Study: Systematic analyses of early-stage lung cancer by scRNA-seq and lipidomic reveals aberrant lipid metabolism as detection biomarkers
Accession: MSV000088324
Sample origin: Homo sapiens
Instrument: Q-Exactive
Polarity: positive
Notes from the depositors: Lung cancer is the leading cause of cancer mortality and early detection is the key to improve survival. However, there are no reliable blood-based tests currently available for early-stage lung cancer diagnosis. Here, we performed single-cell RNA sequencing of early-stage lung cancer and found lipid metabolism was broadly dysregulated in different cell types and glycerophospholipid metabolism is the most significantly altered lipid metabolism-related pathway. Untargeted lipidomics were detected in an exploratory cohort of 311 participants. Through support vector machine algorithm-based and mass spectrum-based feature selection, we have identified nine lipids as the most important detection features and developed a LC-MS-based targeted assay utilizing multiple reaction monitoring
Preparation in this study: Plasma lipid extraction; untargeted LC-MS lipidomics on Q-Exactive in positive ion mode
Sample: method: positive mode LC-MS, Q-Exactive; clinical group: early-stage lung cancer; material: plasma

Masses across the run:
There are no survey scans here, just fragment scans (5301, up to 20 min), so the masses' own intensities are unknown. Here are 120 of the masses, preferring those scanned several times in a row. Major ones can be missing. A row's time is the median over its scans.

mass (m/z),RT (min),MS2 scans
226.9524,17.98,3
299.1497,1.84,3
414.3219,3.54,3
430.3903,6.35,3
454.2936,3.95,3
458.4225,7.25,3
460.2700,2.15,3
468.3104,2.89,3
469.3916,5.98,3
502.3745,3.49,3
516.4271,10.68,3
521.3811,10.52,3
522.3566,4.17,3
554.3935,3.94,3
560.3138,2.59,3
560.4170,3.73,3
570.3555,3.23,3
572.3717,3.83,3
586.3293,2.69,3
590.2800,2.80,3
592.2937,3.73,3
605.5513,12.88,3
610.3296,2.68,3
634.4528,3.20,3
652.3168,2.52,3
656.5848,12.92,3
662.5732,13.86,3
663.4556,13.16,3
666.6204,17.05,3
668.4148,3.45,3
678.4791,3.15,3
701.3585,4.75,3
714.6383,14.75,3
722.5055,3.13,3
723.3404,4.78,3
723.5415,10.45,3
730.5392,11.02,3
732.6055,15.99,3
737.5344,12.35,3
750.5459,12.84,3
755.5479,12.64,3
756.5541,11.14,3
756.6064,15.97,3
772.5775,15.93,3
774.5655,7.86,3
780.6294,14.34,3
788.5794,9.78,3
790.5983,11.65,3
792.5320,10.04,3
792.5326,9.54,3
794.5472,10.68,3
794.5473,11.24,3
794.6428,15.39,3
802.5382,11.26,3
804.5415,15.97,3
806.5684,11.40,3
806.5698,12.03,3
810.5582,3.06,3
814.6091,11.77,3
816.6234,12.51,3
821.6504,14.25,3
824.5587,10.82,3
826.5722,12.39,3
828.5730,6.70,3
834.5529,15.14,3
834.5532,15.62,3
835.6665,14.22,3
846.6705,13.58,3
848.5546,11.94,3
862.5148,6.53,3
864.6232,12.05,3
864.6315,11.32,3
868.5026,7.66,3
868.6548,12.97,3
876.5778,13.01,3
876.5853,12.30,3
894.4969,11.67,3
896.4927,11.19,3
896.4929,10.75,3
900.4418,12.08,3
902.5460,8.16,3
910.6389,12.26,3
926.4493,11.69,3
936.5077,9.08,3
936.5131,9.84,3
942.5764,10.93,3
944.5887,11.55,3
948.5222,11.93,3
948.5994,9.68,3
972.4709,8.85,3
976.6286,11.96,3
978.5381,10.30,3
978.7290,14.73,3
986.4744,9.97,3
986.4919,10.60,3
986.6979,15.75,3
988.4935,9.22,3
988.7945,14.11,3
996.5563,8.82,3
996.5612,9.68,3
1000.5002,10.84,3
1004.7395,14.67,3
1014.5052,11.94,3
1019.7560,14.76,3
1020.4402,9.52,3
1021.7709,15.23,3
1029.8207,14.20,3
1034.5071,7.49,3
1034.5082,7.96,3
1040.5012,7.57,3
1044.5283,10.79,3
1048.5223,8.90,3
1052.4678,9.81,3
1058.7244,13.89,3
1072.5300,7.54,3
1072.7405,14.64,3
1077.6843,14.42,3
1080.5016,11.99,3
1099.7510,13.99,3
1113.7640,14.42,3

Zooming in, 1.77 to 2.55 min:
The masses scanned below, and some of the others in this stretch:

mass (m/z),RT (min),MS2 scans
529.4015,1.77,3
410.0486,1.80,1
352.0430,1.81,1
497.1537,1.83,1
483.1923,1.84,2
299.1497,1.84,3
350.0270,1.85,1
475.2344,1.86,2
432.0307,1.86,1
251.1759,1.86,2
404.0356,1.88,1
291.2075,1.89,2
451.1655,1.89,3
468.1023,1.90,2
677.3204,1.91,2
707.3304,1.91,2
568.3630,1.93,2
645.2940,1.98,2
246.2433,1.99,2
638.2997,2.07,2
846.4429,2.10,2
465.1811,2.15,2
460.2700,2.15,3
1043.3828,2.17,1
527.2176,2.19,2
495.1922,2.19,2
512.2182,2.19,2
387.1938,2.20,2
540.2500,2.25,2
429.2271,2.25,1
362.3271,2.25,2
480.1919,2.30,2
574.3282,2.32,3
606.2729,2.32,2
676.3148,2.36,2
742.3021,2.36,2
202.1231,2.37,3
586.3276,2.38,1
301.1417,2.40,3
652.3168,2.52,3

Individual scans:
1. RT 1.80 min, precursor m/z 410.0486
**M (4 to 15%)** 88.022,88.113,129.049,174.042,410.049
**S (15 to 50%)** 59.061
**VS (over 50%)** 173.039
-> C16H16N3O6S2+; most likely C16H15N3O6S2 as [M+H]+. No structure assigned. (p = 0.72). Class: Benzothiazines.
Peak assignments: 59.061 = C2H7N2+; 88.022 = C3H6NS+; 129.049 = C5H9N2S+; 410.049 = precursor

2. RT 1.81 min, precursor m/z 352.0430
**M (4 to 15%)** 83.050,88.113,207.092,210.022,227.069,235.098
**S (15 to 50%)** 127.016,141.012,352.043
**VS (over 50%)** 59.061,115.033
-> Best structure, with high confidence: Meloxicam, Cc1cnc(NC(=O)C2=C(O)c3ccccc3S(=O)(=O)N2C)s1 (C14H13N3O4S2, [M+H]+). (p = 1.00). Class: Benzothiazines.
Chance of each structure for C14H13N3O4S2 [M+H]+: Meloxicam, Cc1cnc(NC(=O)C2=C(O)c3ccccc3S(=O)(=O)N2C)s1 100%; not listed 0%
Peak assignments: 59.061 = C2H7N2+; 83.050 = C5H7O+; 115.033 = C4H7N2S+ (*Nc1ncc(C)s1); 141.012 = C5H5N2OS+ (*C(=O)Nc1ncc(C)s1); 210.022 = C9H8NO3S+ (*C1=C(O)c2ccccc2S(=O)(=O)N1C); 352.043 = precursor

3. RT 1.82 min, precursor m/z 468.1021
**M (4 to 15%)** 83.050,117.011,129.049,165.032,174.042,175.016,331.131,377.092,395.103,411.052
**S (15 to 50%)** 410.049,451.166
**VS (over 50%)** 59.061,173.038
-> Small ions: 59.061 C2H7N2+. Ranked ion formulas (unconfirmed): C26H18N3O4S+ 0.09.

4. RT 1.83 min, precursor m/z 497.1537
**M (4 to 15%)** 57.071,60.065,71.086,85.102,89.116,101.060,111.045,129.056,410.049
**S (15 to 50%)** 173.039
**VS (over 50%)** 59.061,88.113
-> Small ions: 88.113 C5H14N+, 85.102 C6H13+, 71.086 C5H11+, 59.061 C2H7N2+, 57.071 C4H9+.

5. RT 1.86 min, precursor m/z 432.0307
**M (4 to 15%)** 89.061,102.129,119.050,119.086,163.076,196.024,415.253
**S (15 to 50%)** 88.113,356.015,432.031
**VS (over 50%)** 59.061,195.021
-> Elutes with scan 1, and together they fit one molecule, C16H15N3O6S2, as [M+H]+ there and [M+Na]+ here. So this ion is probably C16H15N3NaO6S2+.
Peak assignments: 59.061 = C2H7N2+; 89.061 = C4H9O2+; 119.050 = C8H7O+; 119.086 = C9H11+; 163.076 = C10H11O2+; 356.015 = C14H11N3NaO3S2+ loss of C2H4O3; 432.031 = precursor

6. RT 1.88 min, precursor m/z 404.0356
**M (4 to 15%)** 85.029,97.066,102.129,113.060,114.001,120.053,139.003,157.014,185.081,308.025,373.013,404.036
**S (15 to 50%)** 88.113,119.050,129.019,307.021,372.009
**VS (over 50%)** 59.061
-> Losses from the precursor: CH4O to 372.009. Small ions: 102.129 C6H16N+, 88.113 C5H14N+, 59.061 C2H7N2+.

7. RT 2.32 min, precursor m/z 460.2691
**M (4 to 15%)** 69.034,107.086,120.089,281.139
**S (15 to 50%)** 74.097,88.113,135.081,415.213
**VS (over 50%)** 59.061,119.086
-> Losses from the precursor: C2H7N to 415.213. Small ions: 119.086 C9H11+, 107.086 C8H11+, 88.113 C5H14N+, 74.097 C4H12N+, 59.061 C2H7N2+.

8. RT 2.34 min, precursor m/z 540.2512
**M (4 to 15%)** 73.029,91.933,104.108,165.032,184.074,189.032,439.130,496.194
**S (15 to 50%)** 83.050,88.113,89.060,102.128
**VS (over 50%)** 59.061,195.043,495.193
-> Small ions: 102.128 C6H16N+, 89.060 C4H9O2+, 88.113 C5H14N+, 73.029 C3H5O2+, 59.061 C2H7N2+. Often a marker: 89.060 (polyethylene glycol unit); isomers are possible.

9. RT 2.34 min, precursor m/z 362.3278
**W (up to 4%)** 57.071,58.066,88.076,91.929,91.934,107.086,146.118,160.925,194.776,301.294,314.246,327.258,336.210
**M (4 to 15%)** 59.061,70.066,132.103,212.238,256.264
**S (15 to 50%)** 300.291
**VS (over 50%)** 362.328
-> Tentatively CCCCCCCCCCCCN(CCOCCO)CCOCCO or a related isomer (C20H43NO4, [M+H]+). (p = 0.52). Class: Organonitrogen compounds.
Peak assignments: 57.071 = C4H9+; 58.066 = C3H8N+; 70.066 = C4H8N+; 88.076 = C4H10NO+; 107.086 = C8H11+; 132.103 = C6H14NO2+; 146.118 = C7H16NO2+; 212.238 = C14H30N+; 256.264 = C16H34NO+; 300.291 = C18H38NO2+ loss of C2H6O2; 362.328 = precursor

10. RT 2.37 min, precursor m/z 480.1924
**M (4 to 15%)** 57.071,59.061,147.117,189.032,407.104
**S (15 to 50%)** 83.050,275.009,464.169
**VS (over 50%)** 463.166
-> Tentative composition C20H36NO8P2+. (p = 0.58).
Chance of each structure for C20H32O8P2 [M+NH4]+: COP1(=O)OCC2(CO1)COP(=O)(Oc1ccc(C(C)(C)C)cc1C(C)(C)C)OC2 (in silico) 11%; not listed 89%
Peak assignments: 57.071 = C4H9+; 83.050 = C5H7O+; 147.117 = C11H15+; 189.032 = C7H10O4P+; 275.009 = C6H13O8P2+; 407.104 = C16H25O8P2+ loss of C4H11N; 463.166 = C20H33O8P2+ loss of NH3

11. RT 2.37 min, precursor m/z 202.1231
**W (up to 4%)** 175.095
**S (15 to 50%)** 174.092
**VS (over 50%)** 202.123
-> Tentatively 6-ethoxy-2,4-dimethylquinoline, CCOc1ccc2nc(C)cc(C)c2c1 (C13H15NO, [M+H]+). (p = 0.67). Class: Quinolines and derivatives.
Chance of each structure for C13H15NO [M+H]+: 6-ethoxy-2,4-dimethylquinoline, CCOc1ccc2nc(C)cc(C)c2c1 67%; not listed 33%
Peak assignments: 174.092 = C11H12NO+ loss of C2H4; 202.123 = precursor

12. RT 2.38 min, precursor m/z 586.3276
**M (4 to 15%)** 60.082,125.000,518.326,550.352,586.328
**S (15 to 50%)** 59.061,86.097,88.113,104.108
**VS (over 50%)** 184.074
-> Small ions: 104.108 C5H14NO+, 88.113 C5H14N+, 86.097 C5H12N+, 60.082 C3H10N+, 59.061 C2H7N2+. Often a marker: 104.108 (choline); isomers are possible.

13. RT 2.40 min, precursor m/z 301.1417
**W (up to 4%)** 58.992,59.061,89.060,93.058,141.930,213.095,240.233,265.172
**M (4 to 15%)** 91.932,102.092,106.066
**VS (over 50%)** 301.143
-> Small ions: 106.066 C7H8N+, 89.060 C4H9O2+, 59.061 C2H7N2+. Often a marker: 89.060 (polyethylene glycol unit); isomers are possible.

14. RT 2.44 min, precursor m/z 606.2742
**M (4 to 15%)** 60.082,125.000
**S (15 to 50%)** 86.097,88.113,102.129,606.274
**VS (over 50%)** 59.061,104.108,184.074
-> Small ions: 104.108 C5H14NO+, 102.129 C6H16N+, 88.113 C5H14N+, 86.097 C5H12N+, 60.082 C3H10N+, 59.061 C2H7N2+. Often a marker: 104.108 (choline); isomers are possible.

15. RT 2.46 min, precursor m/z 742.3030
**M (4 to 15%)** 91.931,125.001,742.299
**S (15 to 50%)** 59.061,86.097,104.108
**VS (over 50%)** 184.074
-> Small ions: 104.108 C5H14NO+, 86.097 C5H12N+, 59.061 C2H7N2+. Often a marker: 104.108 (choline); isomers are possible.

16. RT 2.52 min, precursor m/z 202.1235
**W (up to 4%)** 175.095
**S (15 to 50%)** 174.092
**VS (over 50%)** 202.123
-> Tentatively 6-ethoxy-2,4-dimethylquinoline, CCOc1ccc2nc(C)cc(C)c2c1 (C13H15NO, [M+H]+). (p = 0.67). Class: Quinolines and derivatives.
Chance of each structure for C13H15NO [M+H]+: 6-ethoxy-2,4-dimethylquinoline, CCOc1ccc2nc(C)cc(C)c2c1 67%; not listed 33%
Peak assignments: 174.092 = C11H12NO+ loss of C2H4; 202.123 = precursor

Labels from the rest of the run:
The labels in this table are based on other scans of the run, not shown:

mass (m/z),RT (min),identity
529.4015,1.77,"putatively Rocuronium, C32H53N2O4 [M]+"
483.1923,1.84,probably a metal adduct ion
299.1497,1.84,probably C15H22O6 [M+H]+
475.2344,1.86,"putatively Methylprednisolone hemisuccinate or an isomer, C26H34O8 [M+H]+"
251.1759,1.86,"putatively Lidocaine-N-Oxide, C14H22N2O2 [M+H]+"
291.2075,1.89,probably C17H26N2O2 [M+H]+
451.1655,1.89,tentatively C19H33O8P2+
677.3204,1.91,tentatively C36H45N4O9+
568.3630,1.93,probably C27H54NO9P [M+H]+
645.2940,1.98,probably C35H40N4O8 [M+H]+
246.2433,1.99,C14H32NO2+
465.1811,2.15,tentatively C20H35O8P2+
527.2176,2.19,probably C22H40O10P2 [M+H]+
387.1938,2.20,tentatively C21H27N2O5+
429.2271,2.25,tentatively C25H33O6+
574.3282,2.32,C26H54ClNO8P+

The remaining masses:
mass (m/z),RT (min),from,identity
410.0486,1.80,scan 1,probably C16H15N3O6S2 [M+H]+
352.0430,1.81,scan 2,"Meloxicam, C14H13N3O4S2 [M+H]+"
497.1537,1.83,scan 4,unknown
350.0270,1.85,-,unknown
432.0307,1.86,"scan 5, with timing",probably [M+Na]+ of the molecule that gives 410.0486 (C16H15N3O6S2)
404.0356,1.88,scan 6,unknown
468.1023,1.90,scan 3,unknown
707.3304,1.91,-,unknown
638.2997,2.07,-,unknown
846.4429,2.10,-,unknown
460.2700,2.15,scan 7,unknown
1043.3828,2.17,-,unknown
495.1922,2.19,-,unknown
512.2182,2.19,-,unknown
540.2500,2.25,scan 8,unknown
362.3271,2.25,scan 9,"tentatively CCCCCCCCCCCCN(CCOCCO)CCOCCO or an isomer, C20H43NO4 [M+H]+, usually a lab contaminant"
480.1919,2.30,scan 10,tentatively C20H36NO8P2+
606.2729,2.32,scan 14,unknown
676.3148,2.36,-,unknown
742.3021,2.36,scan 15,unknown
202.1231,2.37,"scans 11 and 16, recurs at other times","tentatively 6-ethoxy-2,4-dimethylquinoline, C13H15NO [M+H]+ (perhaps background, or a peak's tail)"
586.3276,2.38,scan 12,unknown
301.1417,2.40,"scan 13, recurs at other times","unknown (perhaps background, or a peak's tail)"
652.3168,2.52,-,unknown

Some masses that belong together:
- At 1.80 min, 2 masses probably come from one molecule, C16H15N3O6S2: 410.0486 [M+H]+ and 432.0307 [M+Na]+.